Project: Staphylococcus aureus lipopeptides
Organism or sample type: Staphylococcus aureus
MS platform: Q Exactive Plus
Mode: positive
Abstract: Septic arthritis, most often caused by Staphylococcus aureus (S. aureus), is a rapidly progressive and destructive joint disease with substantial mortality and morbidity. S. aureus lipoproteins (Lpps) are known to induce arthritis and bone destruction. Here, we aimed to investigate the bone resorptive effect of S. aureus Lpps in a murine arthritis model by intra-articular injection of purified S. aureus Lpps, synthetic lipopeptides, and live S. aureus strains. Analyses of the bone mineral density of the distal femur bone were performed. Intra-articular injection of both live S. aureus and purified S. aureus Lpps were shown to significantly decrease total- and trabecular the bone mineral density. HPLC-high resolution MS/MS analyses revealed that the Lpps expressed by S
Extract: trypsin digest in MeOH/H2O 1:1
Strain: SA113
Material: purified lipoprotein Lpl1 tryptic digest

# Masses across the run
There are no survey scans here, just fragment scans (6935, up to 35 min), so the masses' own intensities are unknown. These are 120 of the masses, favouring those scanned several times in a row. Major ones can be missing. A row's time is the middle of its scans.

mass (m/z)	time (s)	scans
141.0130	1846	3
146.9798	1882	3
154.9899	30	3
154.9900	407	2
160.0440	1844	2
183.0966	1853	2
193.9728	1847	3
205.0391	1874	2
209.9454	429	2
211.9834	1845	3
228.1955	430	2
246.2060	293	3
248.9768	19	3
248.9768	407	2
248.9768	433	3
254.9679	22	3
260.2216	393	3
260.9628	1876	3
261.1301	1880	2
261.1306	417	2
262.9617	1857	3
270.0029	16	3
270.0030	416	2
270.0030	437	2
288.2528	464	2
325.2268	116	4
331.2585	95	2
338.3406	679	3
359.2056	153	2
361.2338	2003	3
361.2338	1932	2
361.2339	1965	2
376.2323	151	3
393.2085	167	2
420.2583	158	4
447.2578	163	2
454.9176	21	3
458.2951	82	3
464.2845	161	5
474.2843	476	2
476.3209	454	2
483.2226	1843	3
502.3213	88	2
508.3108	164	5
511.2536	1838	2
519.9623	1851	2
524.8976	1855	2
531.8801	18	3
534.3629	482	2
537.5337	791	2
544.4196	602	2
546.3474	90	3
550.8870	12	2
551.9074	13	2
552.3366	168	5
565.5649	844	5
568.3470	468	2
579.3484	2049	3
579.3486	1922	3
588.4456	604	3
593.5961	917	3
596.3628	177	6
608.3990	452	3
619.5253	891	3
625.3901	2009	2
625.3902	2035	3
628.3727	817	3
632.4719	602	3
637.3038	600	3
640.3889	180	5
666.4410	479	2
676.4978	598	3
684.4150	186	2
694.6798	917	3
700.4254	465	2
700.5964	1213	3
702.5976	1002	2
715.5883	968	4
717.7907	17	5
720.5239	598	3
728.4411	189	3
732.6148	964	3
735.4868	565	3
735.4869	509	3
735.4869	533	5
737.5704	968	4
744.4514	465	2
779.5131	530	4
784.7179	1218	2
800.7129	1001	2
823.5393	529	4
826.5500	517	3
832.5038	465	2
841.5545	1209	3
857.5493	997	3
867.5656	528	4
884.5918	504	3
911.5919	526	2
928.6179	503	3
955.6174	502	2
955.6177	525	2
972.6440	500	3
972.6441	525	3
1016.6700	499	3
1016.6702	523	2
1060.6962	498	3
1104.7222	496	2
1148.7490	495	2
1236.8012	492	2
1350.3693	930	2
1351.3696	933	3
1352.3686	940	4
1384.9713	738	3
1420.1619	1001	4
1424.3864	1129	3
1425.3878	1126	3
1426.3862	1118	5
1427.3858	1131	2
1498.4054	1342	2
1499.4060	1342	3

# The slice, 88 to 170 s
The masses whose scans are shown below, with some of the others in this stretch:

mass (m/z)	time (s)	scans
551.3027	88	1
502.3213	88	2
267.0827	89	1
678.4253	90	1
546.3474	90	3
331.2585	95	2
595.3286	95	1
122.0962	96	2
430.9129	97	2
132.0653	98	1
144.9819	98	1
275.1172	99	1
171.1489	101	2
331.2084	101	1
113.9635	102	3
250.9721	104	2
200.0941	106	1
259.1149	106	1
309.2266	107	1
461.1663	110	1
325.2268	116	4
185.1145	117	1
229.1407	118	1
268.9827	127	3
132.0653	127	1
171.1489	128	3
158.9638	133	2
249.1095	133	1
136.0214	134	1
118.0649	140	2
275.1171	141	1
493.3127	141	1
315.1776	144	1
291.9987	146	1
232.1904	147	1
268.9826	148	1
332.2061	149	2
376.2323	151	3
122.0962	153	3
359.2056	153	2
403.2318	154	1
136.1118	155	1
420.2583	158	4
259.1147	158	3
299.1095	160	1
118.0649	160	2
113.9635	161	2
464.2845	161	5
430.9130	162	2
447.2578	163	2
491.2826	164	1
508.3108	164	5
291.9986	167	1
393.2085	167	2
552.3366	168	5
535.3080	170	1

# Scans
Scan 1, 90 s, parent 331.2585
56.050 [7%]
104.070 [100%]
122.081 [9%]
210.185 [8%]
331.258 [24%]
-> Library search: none. Tentative formulas, best first: C17H35N2O4+ 0.79. If right, neutral C17H34N2O4, [M+H]+. Assuming C17H35N2O4+: assigned ions: 210.185 C13H24NO+, 122.081 C4H12NO3+, 104.070 C4H10NO2+, 56.050 C3H6N+.

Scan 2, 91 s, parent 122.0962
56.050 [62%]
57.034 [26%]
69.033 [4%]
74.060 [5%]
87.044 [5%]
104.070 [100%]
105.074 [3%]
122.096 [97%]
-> Ion formula C8H12N+; adduct and structure open.

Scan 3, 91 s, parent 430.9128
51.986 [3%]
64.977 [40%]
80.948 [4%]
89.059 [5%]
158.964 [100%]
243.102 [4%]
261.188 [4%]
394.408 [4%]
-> Likely salt cluster ion.

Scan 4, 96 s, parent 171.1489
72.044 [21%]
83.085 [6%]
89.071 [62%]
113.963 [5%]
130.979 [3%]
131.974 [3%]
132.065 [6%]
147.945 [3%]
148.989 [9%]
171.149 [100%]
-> Ion formula probably C9H19N2O+. This spectrum alone may not be enough to confirm it.
Assigned peaks:
72.044 C3H6NO+ loss of C6H13N
83.085 C6H11+ loss of C3H8N2O
89.071 C3H9N2O+ loss of C6H10
171.149 precursor
Candidates for C9H18N2O [M+H]+, with the chance of each:
3-Cyclohexyl-1,1-dimethylurea, CN(C)C(=O)NC1CCCCC1: 0.17
not listed: 0.83

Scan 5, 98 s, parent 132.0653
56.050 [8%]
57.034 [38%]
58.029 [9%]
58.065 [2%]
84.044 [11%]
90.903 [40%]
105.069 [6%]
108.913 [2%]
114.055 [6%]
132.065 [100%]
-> C5H10NO3+; most likely C5H9NO3 as [M+H]+. No structure assigned.
Assigned peaks:
56.050 C3H6N+ loss of C2H4O3
57.034 C3H5O+ loss of C2H5NO2
58.029 C2H4NO+ loss of C3H6O2
58.065 C3H8N+ loss of C2H2O3
84.044 C4H6NO+ loss of CH4O2
114.055 C5H8NO2+ loss of H2O
132.065 precursor
Candidates for C5H9NO3 [M+H]+, with the chance of each:
[2-(hydroxymethyl)-4,5-dihydro-1,3-oxazol-4-yl]methanol, OCC1=NC(CO)CO1: 0.16
2-(hydroxymethyl)-3,4-dihydro-2H-pyrrole-3,4-diol, OCC1N=CC(O)C1O: 0.06
[4-(hydroxymethyl)-5H-1,3-oxazol-4-yl]methanol, OCC1(CO)COC=N1: 0.06
5-(hydroxymethyl)-4,6-dihydro-1,3-oxazin-5-ol, OCC1(O)CN=COC1: 0.04
O=CN1CC(O)(CO)C1 (in silico): 0.03
not listed: 0.65

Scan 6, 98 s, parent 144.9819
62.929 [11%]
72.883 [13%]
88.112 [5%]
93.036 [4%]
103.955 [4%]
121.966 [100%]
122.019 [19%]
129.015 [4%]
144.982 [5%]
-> Likely inorganic or metal-containing ion.

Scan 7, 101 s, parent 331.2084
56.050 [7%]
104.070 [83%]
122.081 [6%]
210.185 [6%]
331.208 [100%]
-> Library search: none. No confident formula. Small ions: 122.081 C4H12NO3+, 104.070 C4H10NO2+, 56.050 C3H6N+.

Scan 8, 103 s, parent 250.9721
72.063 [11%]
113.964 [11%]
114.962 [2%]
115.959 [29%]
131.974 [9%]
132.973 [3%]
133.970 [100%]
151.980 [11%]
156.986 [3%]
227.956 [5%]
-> Likely inorganic or metal-containing ion.

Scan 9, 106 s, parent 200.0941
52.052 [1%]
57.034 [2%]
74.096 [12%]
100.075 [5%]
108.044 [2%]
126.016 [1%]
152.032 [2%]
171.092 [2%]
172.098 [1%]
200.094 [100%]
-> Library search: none. No confident formula. Mass differences fit CO to 172.098. Small ions: 74.096 C4H12N+.

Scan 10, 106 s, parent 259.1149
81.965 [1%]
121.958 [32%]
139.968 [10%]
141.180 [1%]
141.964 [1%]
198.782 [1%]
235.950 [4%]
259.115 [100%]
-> Likely inorganic or metal-containing ion.

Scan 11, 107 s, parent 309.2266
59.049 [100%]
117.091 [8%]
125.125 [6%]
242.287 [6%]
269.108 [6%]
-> [M+H]+ of C15H32O6, probably PPG (5), CC(O)COC(C)COC(C)COC(C)COC(C)CO.
Assigned peaks:
59.049 C3H7O+
117.091 C6H13O2+
Candidates for C15H32O6 [M+H]+, with the chance of each:
PPG (5), CC(O)COC(C)COC(C)COC(C)COC(C)CO: 0.83
not listed: 0.17

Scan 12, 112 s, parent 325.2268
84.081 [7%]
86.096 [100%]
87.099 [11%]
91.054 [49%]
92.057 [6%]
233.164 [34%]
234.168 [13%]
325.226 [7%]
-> [M]+, C21H29N2O, c1ccccc1C[N+](CC)(CC)CC(=O)Nc1c(C)cccc1C, Denatonium [level 2] Isomers are not excluded. (Organic acids and derivatives / Carboxylic acids and derivatives).
Assigned peaks:
84.081 C5H10N+
86.096 C5H12N+
91.054 C7H7+ benzyl/tropylium
233.164 C14H21N2O+ loss of C7H8
325.226 precursor

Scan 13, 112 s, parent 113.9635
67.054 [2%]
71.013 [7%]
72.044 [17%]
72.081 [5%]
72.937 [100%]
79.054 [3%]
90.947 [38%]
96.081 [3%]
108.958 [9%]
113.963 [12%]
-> Likely inorganic or metal-containing ion.

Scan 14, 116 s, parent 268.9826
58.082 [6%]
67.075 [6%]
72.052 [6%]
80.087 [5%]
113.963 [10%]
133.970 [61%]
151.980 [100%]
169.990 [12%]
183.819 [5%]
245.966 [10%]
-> Likely inorganic or metal-containing ion.

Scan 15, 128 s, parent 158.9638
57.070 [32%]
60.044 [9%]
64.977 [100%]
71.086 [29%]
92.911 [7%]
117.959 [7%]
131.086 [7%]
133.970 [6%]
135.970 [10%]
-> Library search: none. No confident formula.

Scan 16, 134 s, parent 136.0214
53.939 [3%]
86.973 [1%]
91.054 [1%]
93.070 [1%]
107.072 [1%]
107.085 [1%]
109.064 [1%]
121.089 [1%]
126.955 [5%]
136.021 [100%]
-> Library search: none. No confident formula.

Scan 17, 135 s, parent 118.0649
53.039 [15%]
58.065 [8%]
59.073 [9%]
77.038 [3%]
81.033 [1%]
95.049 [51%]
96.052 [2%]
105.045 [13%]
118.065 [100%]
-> Ion formula probably C8H8N+.

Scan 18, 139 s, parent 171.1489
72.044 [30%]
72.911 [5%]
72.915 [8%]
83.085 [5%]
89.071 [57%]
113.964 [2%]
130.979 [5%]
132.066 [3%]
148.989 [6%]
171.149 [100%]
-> C9H19N2O+; most likely C9H18N2O as [M+H]+. No structure assigned. This scan alone may not settle the call.
Assigned peaks:
72.044 C3H6NO+ loss of C6H13N
83.085 C6H11+ loss of C3H8N2O
89.071 C3H9N2O+ loss of C6H10
171.149 precursor
Candidates for C9H18N2O [M+H]+, with the chance of each:
3-Cyclohexyl-1,1-dimethylurea, CN(C)C(=O)NC1CCCCC1: 0.26
not listed: 0.74

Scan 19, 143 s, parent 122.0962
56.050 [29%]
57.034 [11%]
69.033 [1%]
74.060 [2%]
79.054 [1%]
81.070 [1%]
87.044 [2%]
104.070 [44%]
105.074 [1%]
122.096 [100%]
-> Ion formula C8H12N+; adduct and structure open.

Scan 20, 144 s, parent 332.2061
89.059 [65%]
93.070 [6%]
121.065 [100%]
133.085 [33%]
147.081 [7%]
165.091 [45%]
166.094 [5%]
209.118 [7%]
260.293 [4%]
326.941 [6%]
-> [M+NH4]+ of C16H26O6, probably 2-[2-[2-[2-(2-phenoxyethoxy)ethoxy]ethoxy]ethoxy]ethanol, OCCOCCOCCOCCOCCOc1ccccc1. Class: Phenol ethers.
Assigned peaks:
89.059 C4H9O2+ from *CCOCCO
93.070 C7H9+
121.065 C8H9O+ from *CCOc1ccccc1
133.085 C6H13O3+ from *CCOCCOCCO
165.091 C10H13O2+ from *CCOCCOc1ccccc1
Candidates for C16H26O6 [M+NH4]+, with the chance of each:
2-[2-[2-[2-(2-phenoxyethoxy)ethoxy]ethoxy]ethoxy]ethanol, OCCOCCOCCOCCOCCOc1ccccc1: 0.74
not listed: 0.26

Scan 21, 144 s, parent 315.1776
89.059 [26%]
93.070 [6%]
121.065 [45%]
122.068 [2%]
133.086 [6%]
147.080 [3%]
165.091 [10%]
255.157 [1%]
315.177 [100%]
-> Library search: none. No confident formula. Small ions: 133.086 C6H13O3+, 121.065 C8H9O+, 93.070 C7H9+, 89.059 C4H9O2+. Commonly read as 89.059 (polyethylene glycol unit), though other structures fit.

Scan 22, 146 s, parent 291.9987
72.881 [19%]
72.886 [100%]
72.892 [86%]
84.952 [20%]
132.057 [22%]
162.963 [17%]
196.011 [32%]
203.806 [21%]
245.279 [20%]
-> Likely inorganic or metal-containing ion.

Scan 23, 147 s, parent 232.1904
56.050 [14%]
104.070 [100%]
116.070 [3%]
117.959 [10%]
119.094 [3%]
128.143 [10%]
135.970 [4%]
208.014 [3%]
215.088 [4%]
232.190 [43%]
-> Ion formula C12H26NO3+; adduct and structure open. Class: Carboxylic acids and derivatives.
Assigned peaks:
56.050 C3H6N+
104.070 C4H10NO2+
128.143 C8H18N+
232.190 precursor

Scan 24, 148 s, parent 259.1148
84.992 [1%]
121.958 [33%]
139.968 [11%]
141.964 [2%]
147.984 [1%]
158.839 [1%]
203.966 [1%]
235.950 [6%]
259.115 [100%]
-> Likely inorganic or metal-containing ion.

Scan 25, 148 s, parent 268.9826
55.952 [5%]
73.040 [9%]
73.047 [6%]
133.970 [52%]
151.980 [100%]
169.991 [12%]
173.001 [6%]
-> Likely inorganic or metal-containing ion.

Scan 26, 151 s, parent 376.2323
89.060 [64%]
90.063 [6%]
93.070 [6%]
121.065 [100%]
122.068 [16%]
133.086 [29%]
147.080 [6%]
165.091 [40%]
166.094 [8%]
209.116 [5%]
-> [M+NH4]+ of C18H30O7, probably OCCOCCOCCOCCOCCOCCOc1ccccc1. Class: Phenol ethers.
Assigned peaks:
89.060 C4H9O2+ from *CCOCCO
93.070 C7H9+
121.065 C8H9O+ from *CCOc1ccccc1
133.086 C6H13O3+ from *CCOCCOCCO
147.080 C10H11O+
165.091 C10H13O2+ from *CCOCCOc1ccccc1
Candidates for C18H30O7 [M+NH4]+, with the chance of each:
OCCOCCOCCOCCOCCOCCOc1ccccc1: 0.76
not listed: 0.24

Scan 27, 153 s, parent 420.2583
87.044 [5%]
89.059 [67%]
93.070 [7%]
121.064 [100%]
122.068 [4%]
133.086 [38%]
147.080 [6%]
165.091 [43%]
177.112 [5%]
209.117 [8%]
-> [M+NH4]+ of C20H34O8, probably OCCOCCOCCOCCOCCOCCOCCOc1ccccc1. Class: Phenol ethers.
Assigned peaks:
87.044 C4H7O2+
89.059 C4H9O2+ from *CCOCCO
93.070 C7H9+
121.064 C8H9O+ from *CCOc1ccccc1
133.086 C6H13O3+ from *CCOCCOCCO
147.080 C10H11O+
165.091 C10H13O2+ from *CCOCCOc1ccccc1
177.112 C8H17O4+ from *CCOCCOCCOCCO
209.117 C12H17O3+ from *CCOCCOCCOc1ccccc1
Candidates for C20H34O8 [M+NH4]+, with the chance of each:
OCCOCCOCCOCCOCCOCCOCCOc1ccccc1: 0.78
not listed: 0.22

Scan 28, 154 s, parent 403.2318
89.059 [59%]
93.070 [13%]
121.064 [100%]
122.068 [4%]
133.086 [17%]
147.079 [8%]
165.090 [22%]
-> Elutes with scan 27, and the two masses fit one molecule, C20H34O8, as [M+NH4]+ there and [M+H]+ here. [M+H]+ of C20H34O8, probably OCCOCCOCCOCCOCCOCCOCCOc1ccccc1. Class: Phenol ethers.
Assigned peaks:
89.059 C4H9O2+ from *CCOCCO
93.070 C7H9+
121.064 C8H9O+ from *CCOc1ccccc1
133.086 C6H13O3+ from *CCOCCOCCO
147.079 C10H11O+
165.090 C10H13O2+ from *CCOCCOc1ccccc1
Candidates for C20H34O8 [M+H]+, with the chance of each:
OCCOCCOCCOCCOCCOCCOCCOc1ccccc1: 0.72
not listed: 0.28

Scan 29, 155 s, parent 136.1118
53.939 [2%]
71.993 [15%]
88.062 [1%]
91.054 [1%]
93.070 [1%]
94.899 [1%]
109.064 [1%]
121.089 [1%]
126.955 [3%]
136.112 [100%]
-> Ion formula C9H14N+; adduct and structure open.

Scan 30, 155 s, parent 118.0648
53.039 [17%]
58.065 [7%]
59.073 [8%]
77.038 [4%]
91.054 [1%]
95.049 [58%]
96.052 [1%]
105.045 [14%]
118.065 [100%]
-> Ion formula probably C8H8N+.

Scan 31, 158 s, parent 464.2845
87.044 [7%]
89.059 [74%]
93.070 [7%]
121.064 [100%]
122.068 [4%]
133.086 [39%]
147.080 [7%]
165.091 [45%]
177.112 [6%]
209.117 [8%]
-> Tentatively OCCOCCOCCOCCOCCOCCOCCOCCOc1ccccc1 (C22H38O9, [M+NH4]+). Class: Phenol ethers.
Assigned peaks:
87.044 C4H7O2+
89.059 C4H9O2+
93.070 C7H9+
121.064 C8H9O+
133.086 C6H13O3+
147.080 C10H11O+
165.091 C10H13O2+
177.112 C8H17O4+
209.117 C12H17O3+
Candidates for C22H38O9 [M+NH4]+, with the chance of each:
OCCOCCOCCOCCOCCOCCOCCOCCOc1ccccc1: 0.68
not listed: 0.32

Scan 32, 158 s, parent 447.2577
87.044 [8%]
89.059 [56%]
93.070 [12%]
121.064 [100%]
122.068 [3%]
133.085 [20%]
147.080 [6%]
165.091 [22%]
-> Appears at about the same time as scan 31, and together they fit one molecule, C22H38O9, as [M+NH4]+ there and [M+H]+ here. Tentatively OCCOCCOCCOCCOCCOCCOCCOCCOc1ccccc1 (C22H38O9, [M+H]+). Class: Phenol ethers.
Assigned peaks:
87.044 C4H7O2+
89.059 C4H9O2+
93.070 C7H9+
121.064 C8H9O+
133.085 C6H13O3+
147.080 C10H11O+
165.091 C10H13O2+
Candidates for C22H38O9 [M+H]+, with the chance of each:
OCCOCCOCCOCCOCCOCCOCCOCCOc1ccccc1: 0.63
not listed: 0.37

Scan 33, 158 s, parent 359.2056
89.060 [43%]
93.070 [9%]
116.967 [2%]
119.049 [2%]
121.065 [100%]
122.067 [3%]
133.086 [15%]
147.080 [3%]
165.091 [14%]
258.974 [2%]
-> Elutes with scan 26, and together they fit one molecule, C18H30O7, as [M+NH4]+ there and [M+H]+ here. The ion is then C18H31O7+.
Assigned peaks:
89.060 C4H9O2+
93.070 C7H9+
121.065 C8H9O+
133.086 C6H13O3+
165.091 C10H13O2+
Candidates for C18H30O7 [M+H]+, with the chance of each:
OCCOCCOCCOCCOCCOCCOc1ccccc1: 0.53
not listed: 0.47

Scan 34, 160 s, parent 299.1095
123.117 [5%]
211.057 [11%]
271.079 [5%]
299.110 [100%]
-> Tentatively Triethyl citrate, CCOC(=O)CC(O)(CC(=O)OCC)C(=O)OCC (C12H20O7, [M+Na]+). Class: Carboxylic acids and derivatives.
Assigned peaks:
123.117 C9H15+
211.057 C8H12NaO5+ loss of C4H8O2
271.079 C10H16NaO7+ loss of C2H4
299.110 precursor
Candidates for C12H20O7 [M+Na]+, with the chance of each:
Triethyl citrate, CCOC(=O)CC(O)(CC(=O)OCC)C(=O)OCC: 0.60
not listed: 0.40

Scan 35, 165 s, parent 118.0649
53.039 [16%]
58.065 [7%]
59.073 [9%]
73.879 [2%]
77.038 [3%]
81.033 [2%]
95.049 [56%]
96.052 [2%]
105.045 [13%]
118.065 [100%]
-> Ion formula probably C8H8N+.

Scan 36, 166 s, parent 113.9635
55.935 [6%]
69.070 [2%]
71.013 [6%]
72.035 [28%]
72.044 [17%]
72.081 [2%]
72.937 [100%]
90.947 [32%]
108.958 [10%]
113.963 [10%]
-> Likely inorganic or metal-containing ion.

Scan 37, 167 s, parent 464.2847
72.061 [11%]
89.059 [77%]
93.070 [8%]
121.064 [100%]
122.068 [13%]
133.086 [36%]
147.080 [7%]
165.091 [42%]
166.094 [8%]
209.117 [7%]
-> Tentatively OCCOCCOCCOCCOCCOCCOCCOCCOc1ccccc1 (C22H38O9, [M+NH4]+). Class: Phenol ethers.
Assigned peaks:
89.059 C4H9O2+
93.070 C7H9+
121.064 C8H9O+
133.086 C6H13O3+
147.080 C10H11O+
165.091 C10H13O2+
209.117 C12H17O3+
Candidates for C22H38O9 [M+NH4]+, with the chance of each:
OCCOCCOCCOCCOCCOCCOCCOCCOc1ccccc1: 0.66
not listed: 0.34

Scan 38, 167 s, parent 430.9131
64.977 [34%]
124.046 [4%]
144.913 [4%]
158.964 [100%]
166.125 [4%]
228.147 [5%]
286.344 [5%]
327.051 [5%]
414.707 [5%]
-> Likely salt cluster ion.

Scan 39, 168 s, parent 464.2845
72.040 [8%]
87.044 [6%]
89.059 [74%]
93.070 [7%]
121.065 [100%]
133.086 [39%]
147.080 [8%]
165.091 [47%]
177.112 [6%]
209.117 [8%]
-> Tentatively OCCOCCOCCOCCOCCOCCOCCOCCOc1ccccc1 (C22H38O9, [M+NH4]+). Class: Phenol ethers.
Assigned peaks:
87.044 C4H7O2+
89.059 C4H9O2+
93.070 C7H9+
121.065 C8H9O+
133.086 C6H13O3+
147.080 C10H11O+
165.091 C10H13O2+
177.112 C8H17O4+
209.117 C12H17O3+
Candidates for C22H38O9 [M+NH4]+, with the chance of each:
OCCOCCOCCOCCOCCOCCOCCOCCOc1ccccc1: 0.67
not listed: 0.33

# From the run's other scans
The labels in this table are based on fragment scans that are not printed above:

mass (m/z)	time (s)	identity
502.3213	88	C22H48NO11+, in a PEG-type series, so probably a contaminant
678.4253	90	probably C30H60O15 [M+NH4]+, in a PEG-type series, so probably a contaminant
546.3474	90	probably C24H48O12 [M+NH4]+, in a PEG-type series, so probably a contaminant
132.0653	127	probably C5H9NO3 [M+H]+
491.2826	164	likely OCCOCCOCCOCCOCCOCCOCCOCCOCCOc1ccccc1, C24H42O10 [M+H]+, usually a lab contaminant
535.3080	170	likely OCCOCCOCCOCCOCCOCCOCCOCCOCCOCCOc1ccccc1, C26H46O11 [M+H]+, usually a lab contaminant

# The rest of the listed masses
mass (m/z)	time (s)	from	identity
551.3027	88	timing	probably [M+Na]+ of the molecule that gives 546.3474 (C24H48O12), in a PEG-type series, so probably a contaminant
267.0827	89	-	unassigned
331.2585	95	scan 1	unassigned
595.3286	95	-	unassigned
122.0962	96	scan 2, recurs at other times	probably C8H12N+ (perhaps background, or a peak's tail)
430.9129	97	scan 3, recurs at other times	probably a salt cluster ion (perhaps background, or a peak's tail)
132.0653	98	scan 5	probably C5H9NO3 [M+H]+
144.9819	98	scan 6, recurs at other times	probably an inorganic or metal-containing ion (perhaps background, or a peak's tail)
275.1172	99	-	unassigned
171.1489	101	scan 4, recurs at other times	tentatively C9H19N2O+ (perhaps background, or a peak's tail)
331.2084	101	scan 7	unassigned
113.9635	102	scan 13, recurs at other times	probably an inorganic or metal-containing ion (perhaps background, or a peak's tail)
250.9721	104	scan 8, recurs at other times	probably an inorganic or metal-containing ion (perhaps background, or a peak's tail)
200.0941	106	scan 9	unassigned
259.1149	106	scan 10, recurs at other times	probably an inorganic or metal-containing ion (perhaps background, or a peak's tail)
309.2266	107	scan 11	likely PPG (5), C15H32O6 [M+H]+, usually a lab contaminant
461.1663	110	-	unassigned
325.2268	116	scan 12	putatively Denatonium, C21H29N2O [M]+, usually a lab contaminant
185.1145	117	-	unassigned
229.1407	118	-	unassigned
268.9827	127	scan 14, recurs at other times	probably an inorganic or metal-containing ion (perhaps background, or a peak's tail)
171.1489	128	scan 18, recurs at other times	probably C9H18N2O [M+H]+ (perhaps background, or a peak's tail)
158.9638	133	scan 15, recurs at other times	unassigned (perhaps background, or a peak's tail)
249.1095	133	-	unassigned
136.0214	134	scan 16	unassigned
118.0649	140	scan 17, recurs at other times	tentatively C8H8N+ (perhaps background, or a peak's tail)
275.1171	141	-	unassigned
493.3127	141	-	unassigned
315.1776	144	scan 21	unassigned
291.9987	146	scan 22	probably an inorganic or metal-containing ion
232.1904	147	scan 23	C12H26NO3+
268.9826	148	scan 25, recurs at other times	probably an inorganic or metal-containing ion (perhaps background, or a peak's tail)
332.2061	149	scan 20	likely 2-[2-[2-[2-(2-phenoxyethoxy)ethoxy]ethoxy]ethoxy]ethanol, C16H26O6 [M+NH4]+, usually a lab contaminant
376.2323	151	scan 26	likely OCCOCCOCCOCCOCCOCCOc1ccccc1, C18H30O7 [M+NH4]+, usually a lab contaminant
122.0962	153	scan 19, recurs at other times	probably C8H12N+ (perhaps background, or a peak's tail)
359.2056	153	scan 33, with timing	probably [M+H]+ of the molecule that gives 376.2323 (likely OCCOCCOCCOCCOCCOCCOc1ccccc1), usually a lab contaminant
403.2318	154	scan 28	likely OCCOCCOCCOCCOCCOCCOCCOc1ccccc1, C20H34O8 [M+H]+, usually a lab contaminant
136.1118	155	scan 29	probably C9H14N+
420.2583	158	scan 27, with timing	probably [M+NH4]+ of the molecule that gives 403.2318 (likely OCCOCCOCCOCCOCCOCCOCCOc1ccccc1), usually a lab contaminant
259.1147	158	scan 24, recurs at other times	probably an inorganic or metal-containing ion (perhaps background, or a peak's tail)
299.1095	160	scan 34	tentatively Triethyl citrate, C12H20O7 [M+Na]+, usually a lab contaminant
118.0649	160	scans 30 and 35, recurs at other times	tentatively C8H8N+ (perhaps background, or a peak's tail)
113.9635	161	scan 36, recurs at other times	probably an inorganic or metal-containing ion (perhaps background, or a peak's tail)
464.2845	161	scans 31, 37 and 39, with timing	probably [M+NH4]+ of the molecule that gives 447.2578 (tentatively OCCOCCOCCOCCOCCOCCOCCOCCOc1ccccc1), usually a lab contaminant
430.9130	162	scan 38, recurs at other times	probably a salt cluster ion (perhaps background, or a peak's tail)
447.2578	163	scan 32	tentatively OCCOCCOCCOCCOCCOCCOCCOCCOc1ccccc1, C22H38O9 [M+H]+, usually a lab contaminant
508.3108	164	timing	probably [M+NH4]+ of the molecule that gives 491.2826 (likely OCCOCCOCCOCCOCCOCCOCCOCCOCCOc1ccccc1), usually a lab contaminant
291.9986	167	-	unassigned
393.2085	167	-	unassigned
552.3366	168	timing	probably [M+NH4]+ of the molecule that gives 535.3080 (likely OCCOCCOCCOCCOCCOCCOCCOCCOCCOCCOc1ccccc1), usually a lab contaminant

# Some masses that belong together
- At 90 s, 2 masses probably come from one molecule, C24H48O12, in a PEG-type series, so probably a contaminant: 546.3474 [M+NH4]+ and 551.3027 [M+Na]+.
- At 151 s, 2 masses probably come from one molecule, likely OCCOCCOCCOCCOCCOCCOc1ccccc1 (C18H30O7), usually a lab contaminant: 376.2323 [M+NH4]+ and 359.2056 [M+H]+.
- At 154 s, 2 masses probably come from one molecule, likely OCCOCCOCCOCCOCCOCCOCCOc1ccccc1 (C20H34O8), usually a lab contaminant: 403.2318 [M+H]+ and 420.2583 [M+NH4]+.
- At 163 s, 2 masses probably come from one molecule, tentatively OCCOCCOCCOCCOCCOCCOCCOCCOc1ccccc1 (C22H38O9), usually a lab contaminant: 447.2578 [M+H]+ and 464.2845 [M+NH4]+.
- At 164 s, 2 masses probably come from one molecule, likely OCCOCCOCCOCCOCCOCCOCCOCCOCCOc1ccccc1 (C24H42O10), usually a lab contaminant: 491.2826 [M+H]+ and 508.3108 [M+NH4]+.
- At 170 s, 2 masses probably come from one molecule, likely OCCOCCOCCOCCOCCOCCOCCOCCOCCOCCOc1ccccc1 (C26H46O11), usually a lab contaminant: 535.3080 [M+H]+ and 552.3366 [M+NH4]+.